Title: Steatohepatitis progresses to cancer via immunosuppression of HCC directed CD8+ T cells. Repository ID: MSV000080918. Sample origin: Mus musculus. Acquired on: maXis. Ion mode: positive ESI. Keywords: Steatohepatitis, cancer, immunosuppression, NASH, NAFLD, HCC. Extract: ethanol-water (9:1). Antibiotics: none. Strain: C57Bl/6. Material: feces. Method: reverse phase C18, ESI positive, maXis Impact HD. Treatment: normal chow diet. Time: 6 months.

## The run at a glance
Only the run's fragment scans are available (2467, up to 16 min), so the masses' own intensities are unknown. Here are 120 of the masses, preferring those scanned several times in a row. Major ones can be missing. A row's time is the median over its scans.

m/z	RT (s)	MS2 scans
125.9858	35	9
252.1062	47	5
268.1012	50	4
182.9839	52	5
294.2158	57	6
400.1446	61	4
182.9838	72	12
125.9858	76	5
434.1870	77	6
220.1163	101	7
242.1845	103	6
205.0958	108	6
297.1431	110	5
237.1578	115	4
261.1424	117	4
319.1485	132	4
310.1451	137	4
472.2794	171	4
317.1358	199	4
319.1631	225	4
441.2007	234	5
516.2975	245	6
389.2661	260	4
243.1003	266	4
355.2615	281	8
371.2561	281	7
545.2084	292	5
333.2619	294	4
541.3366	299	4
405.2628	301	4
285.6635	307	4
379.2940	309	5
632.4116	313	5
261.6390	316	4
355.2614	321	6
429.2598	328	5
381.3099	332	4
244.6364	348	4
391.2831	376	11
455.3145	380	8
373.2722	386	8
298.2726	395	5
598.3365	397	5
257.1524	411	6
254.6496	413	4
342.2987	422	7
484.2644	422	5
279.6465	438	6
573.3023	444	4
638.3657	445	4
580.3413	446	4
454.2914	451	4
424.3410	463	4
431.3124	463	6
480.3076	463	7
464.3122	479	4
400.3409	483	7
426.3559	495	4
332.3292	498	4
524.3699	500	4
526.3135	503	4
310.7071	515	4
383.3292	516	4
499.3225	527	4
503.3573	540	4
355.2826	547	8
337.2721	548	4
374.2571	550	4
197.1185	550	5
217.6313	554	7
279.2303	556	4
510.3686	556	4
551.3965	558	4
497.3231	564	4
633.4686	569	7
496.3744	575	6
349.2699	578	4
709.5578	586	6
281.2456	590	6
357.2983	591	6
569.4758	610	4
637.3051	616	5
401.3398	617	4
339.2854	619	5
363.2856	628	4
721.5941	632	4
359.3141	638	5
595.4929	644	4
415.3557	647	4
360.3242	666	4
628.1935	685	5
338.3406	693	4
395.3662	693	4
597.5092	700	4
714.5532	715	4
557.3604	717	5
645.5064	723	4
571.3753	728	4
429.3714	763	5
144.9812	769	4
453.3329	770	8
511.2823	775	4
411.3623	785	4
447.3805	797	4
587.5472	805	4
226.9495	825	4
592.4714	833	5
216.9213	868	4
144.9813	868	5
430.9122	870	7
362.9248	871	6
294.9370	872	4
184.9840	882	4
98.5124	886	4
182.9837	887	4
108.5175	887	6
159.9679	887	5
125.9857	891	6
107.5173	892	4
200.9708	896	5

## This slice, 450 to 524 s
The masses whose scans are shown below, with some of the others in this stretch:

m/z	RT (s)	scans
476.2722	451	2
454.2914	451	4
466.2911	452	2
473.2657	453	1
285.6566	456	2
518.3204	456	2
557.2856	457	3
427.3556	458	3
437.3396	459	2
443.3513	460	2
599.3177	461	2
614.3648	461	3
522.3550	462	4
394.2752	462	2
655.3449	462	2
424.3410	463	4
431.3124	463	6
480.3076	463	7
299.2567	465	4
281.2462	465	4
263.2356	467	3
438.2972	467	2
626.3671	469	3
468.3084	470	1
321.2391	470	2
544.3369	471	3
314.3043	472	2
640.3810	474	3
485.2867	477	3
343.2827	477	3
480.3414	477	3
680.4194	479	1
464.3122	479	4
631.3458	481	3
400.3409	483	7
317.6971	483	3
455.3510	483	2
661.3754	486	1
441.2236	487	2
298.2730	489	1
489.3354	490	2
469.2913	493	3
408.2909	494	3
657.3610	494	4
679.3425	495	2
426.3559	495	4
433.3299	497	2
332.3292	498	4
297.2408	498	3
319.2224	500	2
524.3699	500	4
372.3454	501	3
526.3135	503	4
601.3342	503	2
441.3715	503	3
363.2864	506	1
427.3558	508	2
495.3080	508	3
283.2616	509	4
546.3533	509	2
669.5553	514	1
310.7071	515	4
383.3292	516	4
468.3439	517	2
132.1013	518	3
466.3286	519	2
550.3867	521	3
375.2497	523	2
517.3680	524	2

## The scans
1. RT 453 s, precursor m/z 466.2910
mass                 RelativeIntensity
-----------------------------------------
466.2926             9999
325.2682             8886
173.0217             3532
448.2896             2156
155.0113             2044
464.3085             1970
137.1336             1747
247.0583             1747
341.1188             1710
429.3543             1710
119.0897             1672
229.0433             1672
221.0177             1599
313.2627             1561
LPE 17:1, C22H44NO7P, [M+H]+; lysophosphatidylethanolamine by its class-specific fragments.
Annotated peaks: 466.2926 = precursor; 325.2682 = C20H37O3+; 229.0433 = C6H14O7P+; 221.0177 = C7H10O6P+; 137.1336 = C10H17+

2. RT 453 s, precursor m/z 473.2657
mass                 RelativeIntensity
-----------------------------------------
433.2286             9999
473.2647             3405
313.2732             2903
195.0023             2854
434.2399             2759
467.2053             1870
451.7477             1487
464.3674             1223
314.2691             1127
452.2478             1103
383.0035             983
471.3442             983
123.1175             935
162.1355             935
Tentative composition C22H43NaO7P+. Another ion of the same compound would help confirm this. (p = 0.81).
Annotated peaks: 473.2647 = precursor; 313.2732 = C19H37O3+; 123.1175 = C9H15+

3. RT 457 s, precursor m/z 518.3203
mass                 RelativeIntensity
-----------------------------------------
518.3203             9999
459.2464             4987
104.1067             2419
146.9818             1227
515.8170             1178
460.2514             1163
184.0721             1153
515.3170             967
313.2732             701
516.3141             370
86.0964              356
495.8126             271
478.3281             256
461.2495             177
Tentative: LPC 16:0 (C24H50NO7P, [M+Na]+). The spectrum gives chain length, not branching or attachment site.
Annotated peaks: 518.3203 = precursor; 459.2464 = C21H41NaO7P+; 313.2732 = C19H37O3+; 104.1067 = C5H14NO+; 86.0964 = C5H12N+

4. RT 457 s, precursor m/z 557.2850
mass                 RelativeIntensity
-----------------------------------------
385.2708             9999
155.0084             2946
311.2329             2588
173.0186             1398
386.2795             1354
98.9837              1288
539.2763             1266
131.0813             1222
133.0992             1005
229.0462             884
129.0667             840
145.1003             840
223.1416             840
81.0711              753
Likely the lipid LPG 22:6 (C28H45O9P, [M+H]+). (p = 0.75).
Annotated peaks: 539.2763 = C28H44O8P+; 173.0186 = C3H10O6P+; 155.0084 = C3H8O5P+; 145.1003 = C11H13+; 133.0992 = C10H13+; 98.9837 = H4O4P+; 81.0711 = C6H9+

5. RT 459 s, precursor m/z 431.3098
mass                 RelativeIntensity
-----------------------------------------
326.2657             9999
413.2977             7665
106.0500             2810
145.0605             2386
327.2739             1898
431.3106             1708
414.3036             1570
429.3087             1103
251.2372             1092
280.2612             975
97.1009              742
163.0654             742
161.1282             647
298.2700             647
Ion C22H43N2O6+, likely [M+H]+ of C22H42N2O6; structure open. (p = 0.96).
Structure candidates for C22H42N2O6 [M+H]+, most likely first: N-3-hydroxy-13-methyl-hexadecanoyl glycyl-serine, CC(C)CCCCCCCCCCCC(O)CC(=O)NCC(=O)NC(CO)C(=O)O, p=0.46; CCCCCCCCCCCCCCC(O)CC(=O)NCC(=O)NC(CO)C(=O)O (in silico), p=0.04; something else, p=0.50
Annotated peaks: 413.2977 = C22H41N2O5+; 326.2657 = C19H36NO3+; 298.2700 = C18H36NO2+; 280.2612 = C18H34NO+; 251.2372 = C17H31O+; 161.1282 = C7H17N2O2+; 145.0605 = C5H9N2O3+; 106.0500 = C3H8NO3+; 97.1009 = C7H13+

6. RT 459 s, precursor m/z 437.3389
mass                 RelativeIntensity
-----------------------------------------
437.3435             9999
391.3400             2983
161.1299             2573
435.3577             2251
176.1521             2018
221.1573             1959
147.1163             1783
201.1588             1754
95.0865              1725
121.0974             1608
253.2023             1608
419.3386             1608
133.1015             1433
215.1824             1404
Composition C30H45O2+; not identified further. A better scan would help confirm this. Some main peaks are unassigned, so the spectrum may be mixed.

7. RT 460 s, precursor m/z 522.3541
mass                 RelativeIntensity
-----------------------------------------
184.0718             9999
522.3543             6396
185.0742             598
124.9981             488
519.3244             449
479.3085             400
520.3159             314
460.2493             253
Composition C26H53NO7P+; not identified further. (p = 1.00).
Annotated peaks: 522.3543 = precursor; 184.0718 = C5H15NO4P+; 124.9981 = C2H6O4P+

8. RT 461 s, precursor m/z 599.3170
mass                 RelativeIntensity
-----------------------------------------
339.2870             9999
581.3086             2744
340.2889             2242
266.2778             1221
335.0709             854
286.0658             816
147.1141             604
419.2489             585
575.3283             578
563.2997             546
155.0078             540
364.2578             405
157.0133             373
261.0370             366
Likely the lipid LPI 18:1 (C27H51O12P, [M+H]+). (p = 0.75).
Annotated peaks: 581.3086 = C27H50O11P+; 419.2489 = C21H40O6P+; 339.2870 = C21H39O3+; 335.0709 = C9H20O11P+; 155.0078 = C3H8O5P+

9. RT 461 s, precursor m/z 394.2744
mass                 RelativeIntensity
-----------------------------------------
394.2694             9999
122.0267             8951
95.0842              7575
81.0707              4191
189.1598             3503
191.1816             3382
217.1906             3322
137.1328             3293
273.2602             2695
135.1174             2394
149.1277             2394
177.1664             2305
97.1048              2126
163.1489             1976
Ion C23H40NO2S+, likely [M+H]+ of C23H39NO2S; structure open. (p = 0.94). Likely class: Prenol lipids.
Structure candidates for C23H39NO2S [M+H]+, most likely first: S-geranylgeranyl-cysteine, CC(C)=CCCC(C)=CCCC(C)=CCCC(C)=CCSCC(N)C(=O)O, p=0.46; CC(C)=CCCC(C)=CCCC(C)=CCCC(C)=CCNC(CS)C(=O)O, p=0.05; CC(C)=CCCC(C)=CCC(C=C(C)CCC=C(C)C)SCC(N)C(=O)O, p=0.05; CC(C)=CCCC(C)=CCCC(C)=CCCC(C)=CCOC(=O)C(N)CS, p=0.03; something else, p=0.41
Annotated peaks: 273.2602 = C17H37S+; 163.1489 = C12H19+; 137.1328 = C10H17+; 135.1174 = C10H15+; 122.0267 = C3H8NO2S+; 95.0842 = C7H11+; 81.0707 = C6H9+

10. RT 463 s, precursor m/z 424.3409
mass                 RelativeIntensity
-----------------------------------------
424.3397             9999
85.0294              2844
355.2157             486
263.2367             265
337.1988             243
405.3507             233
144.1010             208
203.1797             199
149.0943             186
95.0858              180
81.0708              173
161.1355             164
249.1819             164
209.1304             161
Fragments are those of a acylcarnitine. Mass fits CAR 18:2, C25H45NO4, as [M+H]+.
Annotated peaks: 424.3397 = precursor; 263.2367 = C18H31O+; 249.1819 = C16H25O2+; 209.1304 = C16H17+; 203.1797 = C15H23+; 149.0943 = C10H13O+; 144.1010 = C7H14NO2+; 95.0858 = C7H11+; 85.0294 = C4H5O2+; 81.0708 = C6H9+

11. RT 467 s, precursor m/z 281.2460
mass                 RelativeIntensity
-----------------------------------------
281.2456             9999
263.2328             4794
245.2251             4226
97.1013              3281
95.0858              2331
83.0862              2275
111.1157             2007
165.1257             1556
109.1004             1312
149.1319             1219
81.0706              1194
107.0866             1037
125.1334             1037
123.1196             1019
Composition C18H33O2+; not identified further. (p = 1.00). Likely class: Fatty Acyls.
Annotated peaks: 281.2456 = precursor; 263.2328 = C18H31O+; 245.2251 = C18H29+; 165.1257 = C11H17O+; 149.1319 = C11H17+; 125.1334 = C9H17+; 111.1157 = C8H15+; 109.1004 = C8H13+; 107.0866 = C8H11+; 97.1013 = C7H13+; 95.0858 = C7H11+; 83.0862 = C6H11+; 81.0706 = C6H9+

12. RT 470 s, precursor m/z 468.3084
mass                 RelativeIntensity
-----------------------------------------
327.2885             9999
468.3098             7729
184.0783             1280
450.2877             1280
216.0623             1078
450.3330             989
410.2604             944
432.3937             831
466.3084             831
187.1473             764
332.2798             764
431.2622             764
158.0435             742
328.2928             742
Tentative composition C22H47NO7P+. (p = 0.75). Likely class: Glycerophospholipids.
Annotated peaks: 468.3098 = precursor; 410.2604 = C19H41NO6P+; 332.2798 = C18H38NO4+; 327.2885 = C20H39O3+; 187.1473 = C14H19+; 158.0435 = C6H8NO4+

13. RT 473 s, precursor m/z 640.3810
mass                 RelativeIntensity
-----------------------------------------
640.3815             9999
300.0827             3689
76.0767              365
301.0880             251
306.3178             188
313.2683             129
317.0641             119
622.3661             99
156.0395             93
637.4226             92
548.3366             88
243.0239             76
By mass alone: 76.0767 C3H10NO+. Formula candidates: C37H54NO8+ 0.10.

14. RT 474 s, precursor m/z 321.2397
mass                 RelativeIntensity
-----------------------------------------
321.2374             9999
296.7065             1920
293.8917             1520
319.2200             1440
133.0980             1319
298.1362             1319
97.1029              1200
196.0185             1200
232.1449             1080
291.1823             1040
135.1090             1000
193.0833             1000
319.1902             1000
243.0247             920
Tentative composition C20H33O3+. A better scan would help confirm this.

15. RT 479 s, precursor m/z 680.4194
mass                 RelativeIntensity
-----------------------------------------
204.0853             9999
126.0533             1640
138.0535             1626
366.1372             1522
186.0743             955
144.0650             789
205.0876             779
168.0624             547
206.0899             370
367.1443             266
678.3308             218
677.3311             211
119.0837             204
Formula candidates: C33H62NO13+ 0.18.

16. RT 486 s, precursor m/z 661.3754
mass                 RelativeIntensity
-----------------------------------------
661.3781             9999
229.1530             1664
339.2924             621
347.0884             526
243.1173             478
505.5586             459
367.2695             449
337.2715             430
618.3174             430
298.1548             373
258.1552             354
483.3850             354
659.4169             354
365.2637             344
Losses from the precursor: C12H20O10 to 337.2715.

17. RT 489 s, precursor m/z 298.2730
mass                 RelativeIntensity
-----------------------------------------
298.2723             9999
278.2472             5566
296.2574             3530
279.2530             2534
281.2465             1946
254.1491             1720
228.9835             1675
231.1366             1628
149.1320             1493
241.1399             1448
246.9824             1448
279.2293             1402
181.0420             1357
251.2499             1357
Composition C18H36NO2+; not identified further.

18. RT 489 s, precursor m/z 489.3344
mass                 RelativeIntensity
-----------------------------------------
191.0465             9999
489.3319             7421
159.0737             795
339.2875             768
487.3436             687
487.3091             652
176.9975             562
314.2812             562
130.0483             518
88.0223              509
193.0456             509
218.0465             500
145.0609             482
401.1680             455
Formula candidates: C25H49N2O5S+ 0.17.

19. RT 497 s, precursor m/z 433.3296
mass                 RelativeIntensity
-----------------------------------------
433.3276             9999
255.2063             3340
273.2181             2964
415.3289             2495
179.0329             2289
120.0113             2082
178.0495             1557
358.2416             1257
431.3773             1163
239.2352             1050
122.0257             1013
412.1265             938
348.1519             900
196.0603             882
Tentative composition C27H45O4+.

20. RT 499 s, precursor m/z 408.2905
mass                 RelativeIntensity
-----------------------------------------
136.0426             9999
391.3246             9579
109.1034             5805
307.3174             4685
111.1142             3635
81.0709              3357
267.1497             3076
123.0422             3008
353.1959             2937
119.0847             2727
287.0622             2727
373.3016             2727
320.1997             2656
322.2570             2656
Composition C24H42NO2S+; not identified further. A better scan would help confirm this.

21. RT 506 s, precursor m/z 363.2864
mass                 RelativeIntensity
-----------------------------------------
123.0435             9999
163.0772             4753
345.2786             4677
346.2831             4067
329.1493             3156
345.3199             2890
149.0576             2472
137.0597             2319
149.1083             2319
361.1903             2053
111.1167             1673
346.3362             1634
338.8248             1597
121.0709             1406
Tentative composition C23H39O3+.

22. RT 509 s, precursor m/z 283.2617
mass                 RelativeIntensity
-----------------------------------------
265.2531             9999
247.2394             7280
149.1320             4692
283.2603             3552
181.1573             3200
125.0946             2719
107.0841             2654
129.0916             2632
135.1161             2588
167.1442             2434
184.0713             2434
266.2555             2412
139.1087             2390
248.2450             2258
Composition C18H35O2+; not identified further. (p = 1.00). Likely class: Fatty Acyls.
Annotated peaks: 283.2603 = precursor; 265.2531 = C18H33O+; 247.2394 = C18H31+; 181.1573 = C12H21O+; 149.1320 = C11H17+; 135.1161 = C10H15+; 129.0916 = C7H13O2+; 125.0946 = C8H13O+; 107.0841 = C8H11+

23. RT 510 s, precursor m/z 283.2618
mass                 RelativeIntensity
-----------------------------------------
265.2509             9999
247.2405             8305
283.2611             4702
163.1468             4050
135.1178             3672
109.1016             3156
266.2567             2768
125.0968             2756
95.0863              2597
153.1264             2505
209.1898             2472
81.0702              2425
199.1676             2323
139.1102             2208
Composition C18H35O2+; not identified further. (p = 1.00).
Annotated peaks: 283.2611 = precursor; 265.2509 = C18H33O+; 247.2405 = C18H31+; 209.1898 = C14H25O+; 199.1676 = C12H23O2+; 153.1264 = C10H17O+; 139.1102 = C9H15O+; 135.1178 = C10H15+; 125.0968 = C8H13O+; 109.1016 = C8H13+; 95.0863 = C7H11+; 81.0702 = C6H9+

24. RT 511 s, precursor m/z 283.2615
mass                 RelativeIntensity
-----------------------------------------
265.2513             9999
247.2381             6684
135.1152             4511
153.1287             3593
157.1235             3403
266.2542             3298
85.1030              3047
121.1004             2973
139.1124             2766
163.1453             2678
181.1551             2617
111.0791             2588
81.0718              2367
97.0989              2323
Composition C18H35O2+; not identified further. (p = 1.00).
Annotated peaks: 265.2513 = C18H33O+; 247.2381 = C18H31+; 139.1124 = C9H15O+; 135.1152 = C10H15+; 121.1004 = C9H13+; 111.0791 = C7H11O+; 97.0989 = C7H13+

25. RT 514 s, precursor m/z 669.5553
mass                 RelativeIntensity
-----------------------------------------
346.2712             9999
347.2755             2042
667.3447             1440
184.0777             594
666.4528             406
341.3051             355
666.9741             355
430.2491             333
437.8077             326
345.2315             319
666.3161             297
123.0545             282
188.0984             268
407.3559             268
Tentative composition C40H74N2NaO4+. Another ion of the same compound would help confirm this. (p = 0.80)

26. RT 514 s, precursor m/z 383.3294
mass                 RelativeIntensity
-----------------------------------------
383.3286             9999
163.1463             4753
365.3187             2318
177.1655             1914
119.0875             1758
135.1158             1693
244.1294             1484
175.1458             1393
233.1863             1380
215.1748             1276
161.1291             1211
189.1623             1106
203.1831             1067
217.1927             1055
Composition C27H43O+; not identified further. (p = 1.00).
Annotated peaks: 383.3286 = precursor; 365.3187 = C27H41+; 233.1863 = C16H25O+; 217.1927 = C16H25+; 189.1623 = C14H21+; 175.1458 = C13H19+; 163.1463 = C12H19+; 135.1158 = C10H15+

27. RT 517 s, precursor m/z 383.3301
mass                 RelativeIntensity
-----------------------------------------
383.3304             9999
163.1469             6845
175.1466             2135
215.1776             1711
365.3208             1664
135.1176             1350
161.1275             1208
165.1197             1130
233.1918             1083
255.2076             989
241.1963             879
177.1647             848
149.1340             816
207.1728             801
Composition C27H43O+; not identified further. (p = 0.90).
Annotated peaks: 383.3304 = precursor; 365.3208 = C27H41+; 255.2076 = C19H27+; 241.1963 = C18H25+; 215.1776 = C16H23+; 207.1728 = C14H23O+; 177.1647 = C13H21+; 175.1466 = C13H19+; 163.1469 = C12H19+; 135.1176 = C10H15+

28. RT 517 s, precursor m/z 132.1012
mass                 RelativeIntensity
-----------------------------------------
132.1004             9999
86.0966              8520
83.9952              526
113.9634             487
Ion C6H14NO2+, likely [M+H]+ of C6H13NO2; structure open. (p = 0.90). Likely class: Carboxylic acids and derivatives.
Annotated peaks: 132.1004 = precursor; 86.0966 = C5H12N+

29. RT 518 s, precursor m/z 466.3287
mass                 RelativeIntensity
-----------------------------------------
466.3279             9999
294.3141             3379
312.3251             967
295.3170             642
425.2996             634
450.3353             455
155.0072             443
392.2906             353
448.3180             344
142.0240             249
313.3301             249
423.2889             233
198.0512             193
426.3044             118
Ion C23H49NO6P+, likely [M+H]+ of C23H48NO6P; structure open. (p = 0.94).
Structure candidates for C23H48NO6P [M+H]+, most likely first: CCCCCCCCC=CCCCCCCCCNCCOP(=O)(O)OCC(O)CO (in silico), p=0.09; something else, p=0.91
Annotated peaks: 466.3279 = precursor; 448.3180 = C23H47NO5P+; 425.2996 = C21H46O6P+; 423.2889 = C21H44O6P+; 392.2906 = C20H43NO4P+; 312.3251 = C20H42NO+; 294.3141 = C20H40N+; 198.0512 = C5H13NO5P+; 142.0240 = C2H9NO4P+

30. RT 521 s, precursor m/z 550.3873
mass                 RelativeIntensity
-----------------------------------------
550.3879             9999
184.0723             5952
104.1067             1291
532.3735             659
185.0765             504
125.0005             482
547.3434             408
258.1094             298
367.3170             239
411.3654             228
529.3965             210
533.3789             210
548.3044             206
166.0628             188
[M+H]+ of LPC 20:1, C28H56NO7P (rule-based lipid annotation). Double-bond position and branching are not determined.
Annotated peaks: 550.3879 = precursor; 532.3735 = C28H55NO6P+; 367.3170 = C23H43O3+; 184.0723 = C5H15NO4P+; 125.0005 = C2H6O4P+; 104.1067 = C5H14NO+

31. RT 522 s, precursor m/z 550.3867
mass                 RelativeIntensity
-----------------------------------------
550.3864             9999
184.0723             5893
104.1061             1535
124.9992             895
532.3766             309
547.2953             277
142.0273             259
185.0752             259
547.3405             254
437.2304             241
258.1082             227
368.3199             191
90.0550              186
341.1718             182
[M+H]+ of LPC 20:1, C28H56NO7P (rule-based lipid annotation).
Annotated peaks: 550.3864 = precursor; 532.3766 = C28H55NO6P+; 184.0723 = C5H15NO4P+; 124.9992 = C2H6O4P+; 104.1061 = C5H14NO+

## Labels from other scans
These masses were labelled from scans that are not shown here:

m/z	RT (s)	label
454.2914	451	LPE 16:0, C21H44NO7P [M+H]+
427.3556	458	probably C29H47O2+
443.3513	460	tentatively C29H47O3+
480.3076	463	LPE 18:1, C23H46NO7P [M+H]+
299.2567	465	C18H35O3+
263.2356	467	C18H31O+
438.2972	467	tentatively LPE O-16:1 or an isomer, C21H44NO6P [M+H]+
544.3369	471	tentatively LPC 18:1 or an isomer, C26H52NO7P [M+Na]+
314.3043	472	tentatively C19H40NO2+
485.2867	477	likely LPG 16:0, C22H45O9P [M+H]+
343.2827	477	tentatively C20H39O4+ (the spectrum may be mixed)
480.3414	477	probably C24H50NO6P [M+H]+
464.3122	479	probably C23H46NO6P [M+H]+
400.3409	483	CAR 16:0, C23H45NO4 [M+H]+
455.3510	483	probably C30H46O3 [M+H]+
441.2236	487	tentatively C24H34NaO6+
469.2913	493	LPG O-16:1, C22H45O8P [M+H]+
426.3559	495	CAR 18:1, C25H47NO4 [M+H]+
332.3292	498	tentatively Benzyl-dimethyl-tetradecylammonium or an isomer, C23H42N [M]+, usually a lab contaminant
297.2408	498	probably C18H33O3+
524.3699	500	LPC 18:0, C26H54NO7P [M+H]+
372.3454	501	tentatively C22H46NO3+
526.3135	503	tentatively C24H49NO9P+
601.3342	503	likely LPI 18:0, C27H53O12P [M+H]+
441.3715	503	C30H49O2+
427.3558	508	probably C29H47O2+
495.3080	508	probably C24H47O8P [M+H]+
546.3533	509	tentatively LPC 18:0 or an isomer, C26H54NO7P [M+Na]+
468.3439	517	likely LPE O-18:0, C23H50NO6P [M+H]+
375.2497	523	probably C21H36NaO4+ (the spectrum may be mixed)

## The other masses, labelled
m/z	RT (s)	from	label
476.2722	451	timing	probably [M+Na]+ of the molecule that gives 454.2914 (LPE 16:0)
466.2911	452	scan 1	LPE 17:1, C22H44NO7P [M+H]+
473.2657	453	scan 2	tentatively C22H43NaO7P+
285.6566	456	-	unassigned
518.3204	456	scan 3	tentatively LPC 16:0 or an isomer, C24H50NO7P [M+Na]+
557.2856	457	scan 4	likely LPG 22:6, C28H45O9P [M+H]+
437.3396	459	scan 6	probably C30H45O2+ (the spectrum may be mixed)
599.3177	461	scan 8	likely LPI 18:1, C27H51O12P [M+H]+
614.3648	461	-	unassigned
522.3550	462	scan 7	C26H53NO7P+
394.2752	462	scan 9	probably C23H39NO2S [M+H]+
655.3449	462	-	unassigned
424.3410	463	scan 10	CAR 18:2, C25H45NO4 [M+H]+
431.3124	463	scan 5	probably C22H42N2O6 [M+H]+
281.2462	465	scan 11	C18H33O2+
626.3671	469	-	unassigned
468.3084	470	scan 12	tentatively C22H47NO7P+
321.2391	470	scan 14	tentatively C20H33O3+
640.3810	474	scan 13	unassigned
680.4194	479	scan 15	unassigned
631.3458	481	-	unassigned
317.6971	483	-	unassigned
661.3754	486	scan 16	unassigned
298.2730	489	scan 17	probably C18H36NO2+
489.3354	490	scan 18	unassigned
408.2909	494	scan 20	probably C24H42NO2S+
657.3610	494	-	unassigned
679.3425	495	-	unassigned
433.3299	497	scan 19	tentatively C27H45O4+
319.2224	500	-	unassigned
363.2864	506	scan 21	tentatively C23H39O3+
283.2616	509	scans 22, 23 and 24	C18H35O2+
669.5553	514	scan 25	tentatively C40H74N2NaO4+
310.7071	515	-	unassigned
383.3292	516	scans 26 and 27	C27H43O+
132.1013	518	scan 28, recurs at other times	probably C6H13NO2 [M+H]+ (perhaps background, or a peak's tail)
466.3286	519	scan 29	probably C23H48NO6P [M+H]+
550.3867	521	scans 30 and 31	LPC 20:1, C28H56NO7P [M+H]+
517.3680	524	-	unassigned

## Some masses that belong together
- At 451 s, 2 masses probably come from one molecule, LPE 16:0 (C21H44NO7P): 454.2914 [M+H]+ and 476.2722 [M+Na]+.